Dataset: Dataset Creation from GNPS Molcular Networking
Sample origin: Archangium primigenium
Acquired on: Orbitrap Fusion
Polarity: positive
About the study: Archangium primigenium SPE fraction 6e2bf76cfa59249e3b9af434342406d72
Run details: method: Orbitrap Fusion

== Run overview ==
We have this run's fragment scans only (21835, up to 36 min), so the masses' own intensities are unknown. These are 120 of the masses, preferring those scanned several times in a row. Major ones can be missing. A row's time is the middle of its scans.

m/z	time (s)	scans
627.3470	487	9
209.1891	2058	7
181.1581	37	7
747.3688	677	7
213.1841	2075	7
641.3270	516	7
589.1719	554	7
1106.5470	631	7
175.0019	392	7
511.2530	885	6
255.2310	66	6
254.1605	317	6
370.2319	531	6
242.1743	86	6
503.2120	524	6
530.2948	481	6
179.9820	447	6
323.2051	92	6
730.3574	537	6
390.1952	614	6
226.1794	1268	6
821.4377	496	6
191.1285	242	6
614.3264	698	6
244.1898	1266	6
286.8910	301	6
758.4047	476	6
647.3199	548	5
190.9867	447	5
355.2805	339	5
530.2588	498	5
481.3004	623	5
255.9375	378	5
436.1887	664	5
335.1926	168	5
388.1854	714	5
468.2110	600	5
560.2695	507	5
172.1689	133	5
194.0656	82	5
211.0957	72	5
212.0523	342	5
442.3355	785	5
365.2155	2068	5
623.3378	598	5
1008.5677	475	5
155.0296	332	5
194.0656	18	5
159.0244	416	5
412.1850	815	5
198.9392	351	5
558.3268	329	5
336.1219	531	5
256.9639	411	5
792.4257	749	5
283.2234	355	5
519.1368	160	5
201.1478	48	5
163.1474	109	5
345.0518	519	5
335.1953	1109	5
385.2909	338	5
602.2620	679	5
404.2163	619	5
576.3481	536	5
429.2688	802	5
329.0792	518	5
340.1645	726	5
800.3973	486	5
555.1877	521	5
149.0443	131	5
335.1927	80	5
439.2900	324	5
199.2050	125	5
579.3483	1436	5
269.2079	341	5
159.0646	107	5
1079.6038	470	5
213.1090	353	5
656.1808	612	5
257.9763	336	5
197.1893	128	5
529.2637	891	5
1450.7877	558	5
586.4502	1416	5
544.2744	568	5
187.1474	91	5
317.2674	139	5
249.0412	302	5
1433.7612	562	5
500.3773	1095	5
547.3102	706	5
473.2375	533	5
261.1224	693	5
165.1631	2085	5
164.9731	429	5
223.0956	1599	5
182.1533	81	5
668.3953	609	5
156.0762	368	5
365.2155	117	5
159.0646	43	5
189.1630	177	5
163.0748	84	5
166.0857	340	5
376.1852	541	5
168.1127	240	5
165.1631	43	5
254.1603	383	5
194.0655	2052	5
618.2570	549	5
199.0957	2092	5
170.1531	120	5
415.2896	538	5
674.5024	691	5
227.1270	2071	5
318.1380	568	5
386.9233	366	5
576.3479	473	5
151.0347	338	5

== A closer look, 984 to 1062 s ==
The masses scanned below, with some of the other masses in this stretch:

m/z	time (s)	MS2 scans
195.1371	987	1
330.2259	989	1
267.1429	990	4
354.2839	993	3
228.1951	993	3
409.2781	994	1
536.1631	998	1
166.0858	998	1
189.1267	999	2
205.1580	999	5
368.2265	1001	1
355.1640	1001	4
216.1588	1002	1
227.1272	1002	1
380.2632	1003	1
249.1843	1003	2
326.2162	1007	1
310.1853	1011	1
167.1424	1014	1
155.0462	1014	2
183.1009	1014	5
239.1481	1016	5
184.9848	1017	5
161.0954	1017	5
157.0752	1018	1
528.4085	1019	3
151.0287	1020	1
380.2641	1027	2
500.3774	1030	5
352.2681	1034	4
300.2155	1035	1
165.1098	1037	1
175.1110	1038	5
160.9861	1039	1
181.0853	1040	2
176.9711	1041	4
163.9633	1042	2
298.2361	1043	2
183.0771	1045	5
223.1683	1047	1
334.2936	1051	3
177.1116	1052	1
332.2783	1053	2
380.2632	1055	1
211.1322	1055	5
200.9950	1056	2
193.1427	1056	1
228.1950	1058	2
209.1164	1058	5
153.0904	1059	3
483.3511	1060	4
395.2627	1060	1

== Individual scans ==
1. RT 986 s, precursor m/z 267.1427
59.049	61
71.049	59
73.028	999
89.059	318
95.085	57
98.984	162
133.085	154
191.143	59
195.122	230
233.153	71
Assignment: C11H23O7+; most likely C11H22O7 as [M+H]+. No structure assigned. (p = 0.81).
Assigned peaks: m/z 59.049 C3H7O+ | m/z 71.049 C4H7O+ | m/z 73.028 C3H5O2+ | m/z 89.059 C4H9O2+ | m/z 95.085 C7H11+ | m/z 133.085 C6H13O3+ | m/z 195.122 C8H19O5+ loss of C3H4O2

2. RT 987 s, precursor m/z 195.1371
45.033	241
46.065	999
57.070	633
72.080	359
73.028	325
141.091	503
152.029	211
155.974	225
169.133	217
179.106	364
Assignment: Small ions: 141.091 C8H13O2+, 73.028 C3H5O2+, 72.080 C4H10N+, 57.070 C4H9+, 46.065 C2H8N+, 45.033 C2H5O+.

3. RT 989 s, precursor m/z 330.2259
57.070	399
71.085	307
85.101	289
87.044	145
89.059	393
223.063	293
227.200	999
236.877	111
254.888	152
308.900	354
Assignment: Ion formula probably C17H32NO5+. (p = 0.75).
Assigned peaks: m/z 57.070 C4H9+ | m/z 71.085 C5H11+ | m/z 85.101 C6H13+ | m/z 87.044 C4H7O2+ | m/z 227.200 C14H27O2+

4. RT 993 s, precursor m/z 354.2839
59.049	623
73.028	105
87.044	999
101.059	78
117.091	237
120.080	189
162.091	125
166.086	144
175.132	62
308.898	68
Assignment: C17H40NO6+; most likely C17H36O6 as [M+NH4]+. No structure assigned. (p = 0.81).
Assigned peaks: m/z 59.049 C3H7O+ | m/z 73.028 C3H5O2+ | m/z 87.044 C4H7O2+ | m/z 101.059 C5H9O2+ | m/z 117.091 C6H13O2+ | m/z 175.132 C9H19O3+
Ranked candidates for C17H36O6 [M+NH4]+: CCOCC(C)OCC(C)OCC(C)OCC(C)OCC(C)O (0.10) | CCOC(C)COC(C)COC(C)COC(C)COC(C)CO (0.04) | not listed (0.86)

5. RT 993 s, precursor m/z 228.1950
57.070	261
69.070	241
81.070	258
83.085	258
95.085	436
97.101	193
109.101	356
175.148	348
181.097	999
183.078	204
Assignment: C13H26NO2+; most likely C13H22O2 as [M+NH4]+. No structure assigned. (p = 0.97).
Assigned peaks: m/z 57.070 C4H9+ | m/z 69.070 C5H9+ | m/z 81.070 C6H9+ | m/z 83.085 C6H11+ | m/z 95.085 C7H11+ | m/z 97.101 C7H13+ | m/z 109.101 C8H13+ | m/z 175.148 C13H19+ loss of 2 H2O + NH3

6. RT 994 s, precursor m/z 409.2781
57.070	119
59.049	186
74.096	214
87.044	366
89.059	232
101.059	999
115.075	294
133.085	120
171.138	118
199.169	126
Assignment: Ion formula probably C20H41O8+. The call may need more than this one scan. (p = 0.64).
Assigned peaks: m/z 57.070 C4H9+ | m/z 59.049 C3H7O+ | m/z 87.044 C4H7O2+ | m/z 89.059 C4H9O2+ | m/z 101.059 C5H9O2+ | m/z 115.075 C6H11O2+ | m/z 133.085 C6H13O3+ | m/z 171.138 C10H19O2+ | m/z 199.169 C12H23O2+

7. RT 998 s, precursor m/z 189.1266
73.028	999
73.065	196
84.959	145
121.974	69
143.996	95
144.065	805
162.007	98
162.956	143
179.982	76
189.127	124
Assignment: Ion formula probably C13H17O+. Another ion of the same compound would help confirm this. Much of the strong signal is not assigned to this ion.

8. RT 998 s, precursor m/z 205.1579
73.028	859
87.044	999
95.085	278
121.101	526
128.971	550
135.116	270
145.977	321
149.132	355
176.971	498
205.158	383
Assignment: Ion formula C14H21O+; adduct and structure open. Much of the strong signal is not assigned to this ion.

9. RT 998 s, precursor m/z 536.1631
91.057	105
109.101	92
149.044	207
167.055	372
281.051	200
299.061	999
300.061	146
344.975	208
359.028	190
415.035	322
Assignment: Small ions: 109.101 C8H13+.

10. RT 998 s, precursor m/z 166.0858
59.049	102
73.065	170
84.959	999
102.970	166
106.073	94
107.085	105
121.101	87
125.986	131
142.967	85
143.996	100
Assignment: Ion formula probably C9H12NO2+. Much of the strong signal is not assigned to this ion.

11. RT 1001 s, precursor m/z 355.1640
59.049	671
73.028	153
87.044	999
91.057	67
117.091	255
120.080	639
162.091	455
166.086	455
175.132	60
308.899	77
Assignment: Tentatively CC(=O)NC(Cc1ccccc1)C(=O)NC(Cc1ccccc1)C(=O)O or a related isomer (C20H22N2O4, [M+H]+). (p = 0.52).
Assigned peaks: m/z 59.049 C3H7O+ | m/z 73.028 C3H5O2+ | m/z 87.044 C4H7O2+ | m/z 117.091 C6H13O2+ | m/z 120.080 C8H10N+ | m/z 162.091 C10H12NO+ | m/z 166.086 C9H12NO2+
Ranked candidates for C20H22N2O4 [M+H]+: CC(=O)NC(Cc1ccccc1)C(=O)NC(Cc1ccccc1)C(=O)O (0.37) | not listed (0.63)

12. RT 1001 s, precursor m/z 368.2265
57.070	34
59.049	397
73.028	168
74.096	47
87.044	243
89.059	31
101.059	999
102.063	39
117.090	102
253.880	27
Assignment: Tentatively C(COCCOCCOCC1CO1)OCCOCCOCC1CO1 or a related isomer (C16H30O8, [M+NH4]+). (p = 0.51).
Assigned peaks: m/z 59.049 C3H7O+ | m/z 73.028 C3H5O2+ | m/z 87.044 C4H7O2+ | m/z 101.059 C5H9O2+ | m/z 117.090 C6H13O2+
Ranked candidates for C16H30O8 [M+NH4]+: C(COCCOCCOCC1CO1)OCCOCCOCC1CO1 (0.25) | CCOC(=O)CCOCCOCCOCCOCCC(=O)OCC (0.06) | not listed (0.69)

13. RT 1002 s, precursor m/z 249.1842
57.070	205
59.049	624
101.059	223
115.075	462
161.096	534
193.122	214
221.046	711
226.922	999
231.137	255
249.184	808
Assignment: Ion formula probably C16H25O2+. (p = 0.75).
Assigned peaks: m/z 57.070 C4H9+ | m/z 59.049 C3H7O+ | m/z 101.059 C5H9O2+ | m/z 115.075 C6H11O2+ | m/z 161.096 C11H13O+ loss of C5H12O | m/z 193.122 C12H17O2+ loss of C4H8 | m/z 249.184 C16H25O2+ precursor

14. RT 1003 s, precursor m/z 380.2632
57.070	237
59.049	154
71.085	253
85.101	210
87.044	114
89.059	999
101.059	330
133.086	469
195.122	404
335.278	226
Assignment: Tentative formulas, best first: C18H38NO7+, score 0.72. Under C18H38NO7+: fragment formulas: 195.122 C8H19O5+, 133.086 C6H13O3+, 101.059 C5H9O2+, 89.059 C4H9O2+, 87.044 C4H7O2+, 85.101 C6H13+, 71.085 C5H11+, 59.049 C3H7O+, 57.070 C4H9+.

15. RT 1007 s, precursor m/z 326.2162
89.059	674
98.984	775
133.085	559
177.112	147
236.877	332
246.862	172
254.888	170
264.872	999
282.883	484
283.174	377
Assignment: Small ions: 133.085 C6H13O3+, 89.059 C4H9O2+.

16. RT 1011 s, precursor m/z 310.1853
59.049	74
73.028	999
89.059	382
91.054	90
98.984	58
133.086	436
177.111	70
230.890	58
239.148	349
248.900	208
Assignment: Small ions: 133.086 C6H13O3+, 91.054 C7H7+, 89.059 C4H9O2+, 73.028 C3H5O2+, 59.049 C3H7O+. Tentative formulas, best first: C13H28NO7+, score 0.41.

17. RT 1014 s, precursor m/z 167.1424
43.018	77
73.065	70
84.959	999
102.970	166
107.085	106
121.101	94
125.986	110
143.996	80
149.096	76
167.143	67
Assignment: C11H19O+; most likely C11H18O as [M+H]+. No structure assigned. Much of the strong signal is not assigned to this ion.

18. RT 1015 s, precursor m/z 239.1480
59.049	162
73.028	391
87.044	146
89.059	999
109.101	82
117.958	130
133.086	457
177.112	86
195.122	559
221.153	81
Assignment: Tentatively pentaethylene glycol, OCCOCCOCCOCCOCCO or a related isomer (C10H22O6, [M+H]+). (p = 0.56).
Assigned peaks: m/z 59.049 C3H7O+ | m/z 73.028 C3H5O2+ | m/z 87.044 C4H7O2+ | m/z 89.059 C4H9O2+ | m/z 109.101 C8H13+ | m/z 133.086 C6H13O3+ | m/z 177.112 C8H17O4+ loss of C2H6O2 | m/z 195.122 C8H19O5+ loss of C2H4O
Ranked candidates for C10H22O6 [M+H]+: pentaethylene glycol, OCCOCCOCCOCCOCCO (0.42) | not listed (0.58)

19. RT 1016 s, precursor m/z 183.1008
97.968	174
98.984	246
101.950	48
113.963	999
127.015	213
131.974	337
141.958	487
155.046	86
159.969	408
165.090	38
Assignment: Ion formula probably C10H15O3+. The call may need more than this one scan. Much of the strong signal is not assigned to this ion.

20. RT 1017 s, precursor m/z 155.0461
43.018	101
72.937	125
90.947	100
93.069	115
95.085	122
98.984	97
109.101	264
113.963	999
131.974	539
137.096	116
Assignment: Ion formula probably C4H12O4P+. Possibly formed in the source. Much of the strong signal is not assigned to this ion.

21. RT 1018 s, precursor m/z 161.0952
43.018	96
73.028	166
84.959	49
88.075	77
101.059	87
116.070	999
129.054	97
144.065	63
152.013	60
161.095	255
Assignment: Ion formula probably C11H13O+. Possibly formed in the source. Much of the strong signal is not assigned to this ion.

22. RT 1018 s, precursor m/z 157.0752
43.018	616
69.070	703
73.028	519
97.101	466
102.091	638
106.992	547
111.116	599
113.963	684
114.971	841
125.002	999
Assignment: Not annotated.

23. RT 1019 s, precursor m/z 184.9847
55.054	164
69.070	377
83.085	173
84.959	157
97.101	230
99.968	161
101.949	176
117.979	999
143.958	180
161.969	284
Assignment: Unknown.

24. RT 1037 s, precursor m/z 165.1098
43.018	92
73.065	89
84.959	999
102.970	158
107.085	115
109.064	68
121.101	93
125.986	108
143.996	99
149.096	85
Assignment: No confident match or formula.

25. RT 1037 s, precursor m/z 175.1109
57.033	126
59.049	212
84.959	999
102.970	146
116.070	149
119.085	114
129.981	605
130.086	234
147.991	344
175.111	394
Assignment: Ion formula C12H15O+; adduct and structure open. Another ion of the same compound would help confirm this. Much of the strong signal is not assigned to this ion.

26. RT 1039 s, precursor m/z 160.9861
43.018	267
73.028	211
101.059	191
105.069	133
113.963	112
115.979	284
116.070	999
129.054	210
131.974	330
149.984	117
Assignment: No annotation.

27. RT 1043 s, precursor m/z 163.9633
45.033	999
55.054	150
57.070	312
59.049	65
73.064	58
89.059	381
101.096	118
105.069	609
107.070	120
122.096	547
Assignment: Not annotated.

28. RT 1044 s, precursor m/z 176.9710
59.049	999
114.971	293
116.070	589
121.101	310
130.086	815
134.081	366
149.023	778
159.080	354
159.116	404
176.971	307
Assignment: Unassigned.

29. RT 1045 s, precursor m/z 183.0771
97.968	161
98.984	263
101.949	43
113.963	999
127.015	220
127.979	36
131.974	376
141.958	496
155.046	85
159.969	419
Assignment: Ion formula probably C6H16O4P+. Much of the strong signal is not assigned to this ion.

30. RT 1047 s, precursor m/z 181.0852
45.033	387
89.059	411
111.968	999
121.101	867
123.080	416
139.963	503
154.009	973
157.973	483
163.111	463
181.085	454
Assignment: C10H13O3+; most likely C10H12O3 as [M+H]+. No structure assigned.

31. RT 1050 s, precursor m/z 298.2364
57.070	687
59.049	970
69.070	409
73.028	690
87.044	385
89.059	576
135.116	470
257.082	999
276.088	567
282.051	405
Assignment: Ion formula C17H32NO3+; adduct and structure open. (p = 0.97).
Assigned peaks: m/z 57.070 C4H9+ | m/z 59.049 C3H7O+ | m/z 69.070 C5H9+ | m/z 73.028 C3H5O2+ | m/z 87.044 C4H7O2+ | m/z 135.116 C10H15+

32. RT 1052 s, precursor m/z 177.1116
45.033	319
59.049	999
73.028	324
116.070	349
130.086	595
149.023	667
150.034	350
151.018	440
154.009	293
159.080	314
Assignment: C8H17O4+; most likely C8H16O4 as [M+H]+. No structure assigned.

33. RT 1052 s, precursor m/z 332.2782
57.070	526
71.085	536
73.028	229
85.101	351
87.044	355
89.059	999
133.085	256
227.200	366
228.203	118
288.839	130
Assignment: Ion formula probably C18H38NO4+. Another ion of the same compound would help confirm this. (p = 0.84).
Assigned peaks: m/z 57.070 C4H9+ | m/z 71.085 C5H11+ | m/z 73.028 C3H5O2+ | m/z 85.101 C6H13+ | m/z 87.044 C4H7O2+ | m/z 227.200 C14H27O2+

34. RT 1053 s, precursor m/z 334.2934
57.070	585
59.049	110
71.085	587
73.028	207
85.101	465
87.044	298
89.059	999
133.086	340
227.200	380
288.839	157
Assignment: Ion formula probably C18H40NO4+. (p = 0.59).
Assigned peaks: m/z 57.070 C4H9+ | m/z 59.049 C3H7O+ | m/z 71.085 C5H11+ | m/z 73.028 C3H5O2+ | m/z 85.101 C6H13+ | m/z 87.044 C4H7O2+
Ranked candidates for C18H36O4 [M+NH4]+: 2-[2-(2-dodec-1-enoxyethoxy)ethoxy]ethanol, CCCCCCCCCCC=COCCOCCOCCO (0.25) | not listed (0.75)

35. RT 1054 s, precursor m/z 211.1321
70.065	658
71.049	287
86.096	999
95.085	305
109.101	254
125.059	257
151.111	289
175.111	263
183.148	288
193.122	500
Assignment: Mass differences fit H2O to 193.122, 2 H2O to 175.111, C2H4O2 to 151.111. Small ions: 151.111 C10H15O+, 125.059 C7H9O2+, 109.101 C8H13+, 95.085 C7H11+, 86.096 C5H12N+, 71.049 C4H7O+.

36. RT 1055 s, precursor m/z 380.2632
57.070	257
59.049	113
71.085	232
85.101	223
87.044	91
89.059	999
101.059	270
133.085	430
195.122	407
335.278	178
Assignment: Tentative formulas, best first: C18H38NO7+, score 0.55. If right, neutral C18H34O7, [M+NH4]+. Under C18H38NO7+: fragment formulas: 195.122 C8H19O5+, 133.085 C6H13O3+, 101.059 C5H9O2+, 89.059 C4H9O2+, 87.044 C4H7O2+, 85.101 C6H13+, 71.085 C5H11+, 59.049 C3H7O+, 57.070 C4H9+.

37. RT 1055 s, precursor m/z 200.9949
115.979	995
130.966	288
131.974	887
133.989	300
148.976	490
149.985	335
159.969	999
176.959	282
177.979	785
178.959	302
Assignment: Likely inorganic or metal-containing ion. (p = 0.65)

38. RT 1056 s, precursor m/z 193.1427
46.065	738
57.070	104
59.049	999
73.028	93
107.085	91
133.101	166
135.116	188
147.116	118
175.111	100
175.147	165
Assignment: C9H21O4+; most likely C9H20O4 as [M+H]+. No structure assigned.

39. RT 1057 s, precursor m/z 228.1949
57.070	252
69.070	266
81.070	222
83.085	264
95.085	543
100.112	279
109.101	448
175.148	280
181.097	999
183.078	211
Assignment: Ion formula C13H26NO2+; adduct and structure open. (p = 1.00).
Assigned peaks: m/z 57.070 C4H9+ | m/z 69.070 C5H9+ | m/z 81.070 C6H9+ | m/z 83.085 C6H11+ | m/z 95.085 C7H11+ | m/z 109.101 C8H13+ | m/z 175.148 C13H19+ loss of 2 H2O + NH3

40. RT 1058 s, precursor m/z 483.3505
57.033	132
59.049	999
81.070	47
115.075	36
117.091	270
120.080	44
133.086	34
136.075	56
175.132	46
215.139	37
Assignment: Formula C24H50O9, ion [M+H]+. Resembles PPG (8) (CC(O)COC(C)COC(C)COC(C)COC(C)COC(C)COC(C)COC(C)CO) but not peak for peak; possibly an isomer.
Assigned peaks: m/z 57.033 C3H5O+ | m/z 59.049 C3H7O+ | m/z 115.075 C6H11O2+ | m/z 117.091 C6H13O2+ | m/z 175.132 C9H19O3+

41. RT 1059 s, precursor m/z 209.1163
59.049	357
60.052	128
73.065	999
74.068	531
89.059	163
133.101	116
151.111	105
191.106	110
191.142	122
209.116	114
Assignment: Ion formula C12H17O3+; adduct and structure open. (p = 1.00).
Assigned peaks: m/z 59.049 C3H7O+ | m/z 73.065 C4H9O+ | m/z 133.101 C10H13+ loss of C2H4O3 | m/z 151.111 C10H15O+ loss of C2H2O2 | m/z 191.106 C12H15O2+ loss of H2O | m/z 209.116 C12H17O3+ precursor

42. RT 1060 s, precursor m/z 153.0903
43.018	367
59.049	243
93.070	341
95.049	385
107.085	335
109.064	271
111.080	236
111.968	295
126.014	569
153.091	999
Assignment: C9H13O2+; most likely C9H12O2 as [M+H]+. No structure assigned. (p = 0.94).
Assigned peaks: m/z 43.018 C2H3O+ | m/z 59.049 C3H7O+ loss of C6H6O | m/z 93.070 C7H9+ loss of C2H4O2 | m/z 95.049 C6H7O+ loss of C3H6O | m/z 107.085 C8H11+ loss of CH2O2 | m/z 109.064 C7H9O+ loss of C2H4O | m/z 111.080 C7H11O+ loss of C2H2O | m/z 153.091 C9H13O2+ precursor

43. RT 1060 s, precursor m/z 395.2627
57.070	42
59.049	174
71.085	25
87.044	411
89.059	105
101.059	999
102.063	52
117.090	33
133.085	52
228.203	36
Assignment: C19H39O8+; most likely C19H38O8 as [M+H]+. No structure assigned. (p = 0.72).
Assigned peaks: m/z 57.070 C4H9+ | m/z 59.049 C3H7O+ | m/z 87.044 C4H7O2+ | m/z 89.059 C4H9O2+ | m/z 101.059 C5H9O2+ | m/z 133.085 C6H13O3+

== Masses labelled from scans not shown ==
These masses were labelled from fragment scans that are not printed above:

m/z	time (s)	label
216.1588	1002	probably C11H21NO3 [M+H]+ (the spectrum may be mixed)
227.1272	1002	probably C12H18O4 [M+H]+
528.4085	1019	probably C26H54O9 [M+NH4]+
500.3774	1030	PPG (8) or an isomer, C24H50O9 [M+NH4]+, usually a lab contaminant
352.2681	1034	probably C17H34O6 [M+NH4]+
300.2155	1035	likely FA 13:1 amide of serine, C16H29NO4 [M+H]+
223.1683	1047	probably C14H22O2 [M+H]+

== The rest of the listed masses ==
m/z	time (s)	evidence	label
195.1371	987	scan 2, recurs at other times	no label (perhaps background, or a peak's tail)
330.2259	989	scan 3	tentatively C17H32NO5+
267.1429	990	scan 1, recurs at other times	probably C11H22O7 [M+H]+ (perhaps background, or a peak's tail)
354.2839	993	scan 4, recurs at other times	probably C17H36O6 [M+NH4]+ (perhaps background, or a peak's tail)
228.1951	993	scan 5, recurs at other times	probably C13H22O2 [M+NH4]+ (perhaps background, or a peak's tail)
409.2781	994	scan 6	tentatively C20H41O8+
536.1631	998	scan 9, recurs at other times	no label (perhaps background, or a peak's tail)
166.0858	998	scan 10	tentatively C9H12NO2+ (the spectrum may be mixed)
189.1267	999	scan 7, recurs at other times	tentatively C13H17O+ (the spectrum may be mixed) (perhaps background, or a peak's tail)
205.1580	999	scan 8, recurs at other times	probably C14H21O+ (the spectrum may be mixed) (perhaps background, or a peak's tail)
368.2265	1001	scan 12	tentatively C(COCCOCCOCC1CO1)OCCOCCOCC1CO1 or an isomer, C16H30O8 [M+NH4]+, usually a lab contaminant
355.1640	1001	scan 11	tentatively CC(=O)NC(Cc1ccccc1)C(=O)NC(Cc1ccccc1)C(=O)O or an isomer, C20H22N2O4 [M+H]+
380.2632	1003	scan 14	no label
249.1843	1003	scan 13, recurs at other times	tentatively C16H25O2+ (perhaps background, or a peak's tail)
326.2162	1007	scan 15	no label
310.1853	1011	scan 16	no label
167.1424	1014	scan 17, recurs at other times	probably C11H18O [M+H]+ (the spectrum may be mixed) (perhaps background, or a peak's tail)
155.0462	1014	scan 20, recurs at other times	tentatively C4H12O4P+ (the spectrum may be mixed) (perhaps background, or a peak's tail)
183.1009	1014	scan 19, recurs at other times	tentatively C10H15O3+ (the spectrum may be mixed) (perhaps background, or a peak's tail)
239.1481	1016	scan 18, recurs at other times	tentatively pentaethylene glycol or an isomer, C10H22O6 [M+H]+, usually a lab contaminant (perhaps background, or a peak's tail)
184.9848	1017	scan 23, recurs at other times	no label (perhaps background, or a peak's tail)
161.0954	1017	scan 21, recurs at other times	tentatively C11H13O+ (the spectrum may be mixed) (perhaps background, or a peak's tail)
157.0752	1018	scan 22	no label
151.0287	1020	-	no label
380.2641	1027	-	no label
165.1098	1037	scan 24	no label
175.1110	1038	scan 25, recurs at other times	probably C12H15O+ (the spectrum may be mixed) (perhaps background, or a peak's tail)
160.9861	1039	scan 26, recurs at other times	no label (perhaps background, or a peak's tail)
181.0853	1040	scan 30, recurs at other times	probably C10H12O3 [M+H]+ (perhaps background, or a peak's tail)
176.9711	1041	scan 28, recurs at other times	no label (perhaps background, or a peak's tail)
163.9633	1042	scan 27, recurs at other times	no label (perhaps background, or a peak's tail)
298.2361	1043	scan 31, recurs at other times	C17H32NO3+ (perhaps background, or a peak's tail)
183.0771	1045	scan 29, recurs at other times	tentatively C6H16O4P+ (the spectrum may be mixed) (perhaps background, or a peak's tail)
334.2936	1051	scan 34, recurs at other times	tentatively C18H40NO4+ (perhaps background, or a peak's tail)
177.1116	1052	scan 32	probably C8H16O4 [M+H]+
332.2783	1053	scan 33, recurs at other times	tentatively C18H38NO4+ (perhaps background, or a peak's tail)
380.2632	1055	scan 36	no label
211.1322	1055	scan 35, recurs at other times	no label (perhaps background, or a peak's tail)
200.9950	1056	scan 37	probably an inorganic or metal-containing ion
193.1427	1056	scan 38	probably C9H20O4 [M+H]+
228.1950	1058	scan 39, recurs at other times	C13H26NO2+ (perhaps background, or a peak's tail)
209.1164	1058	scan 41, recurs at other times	C12H17O3+ (perhaps background, or a peak's tail)
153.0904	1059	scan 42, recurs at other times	probably C9H12O2 [M+H]+ (perhaps background, or a peak's tail)
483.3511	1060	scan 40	tentatively PPG (8) or an isomer, C24H50O9 [M+H]+, usually a lab contaminant
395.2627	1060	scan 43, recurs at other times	probably C19H38O8 [M+H]+ (perhaps background, or a peak's tail)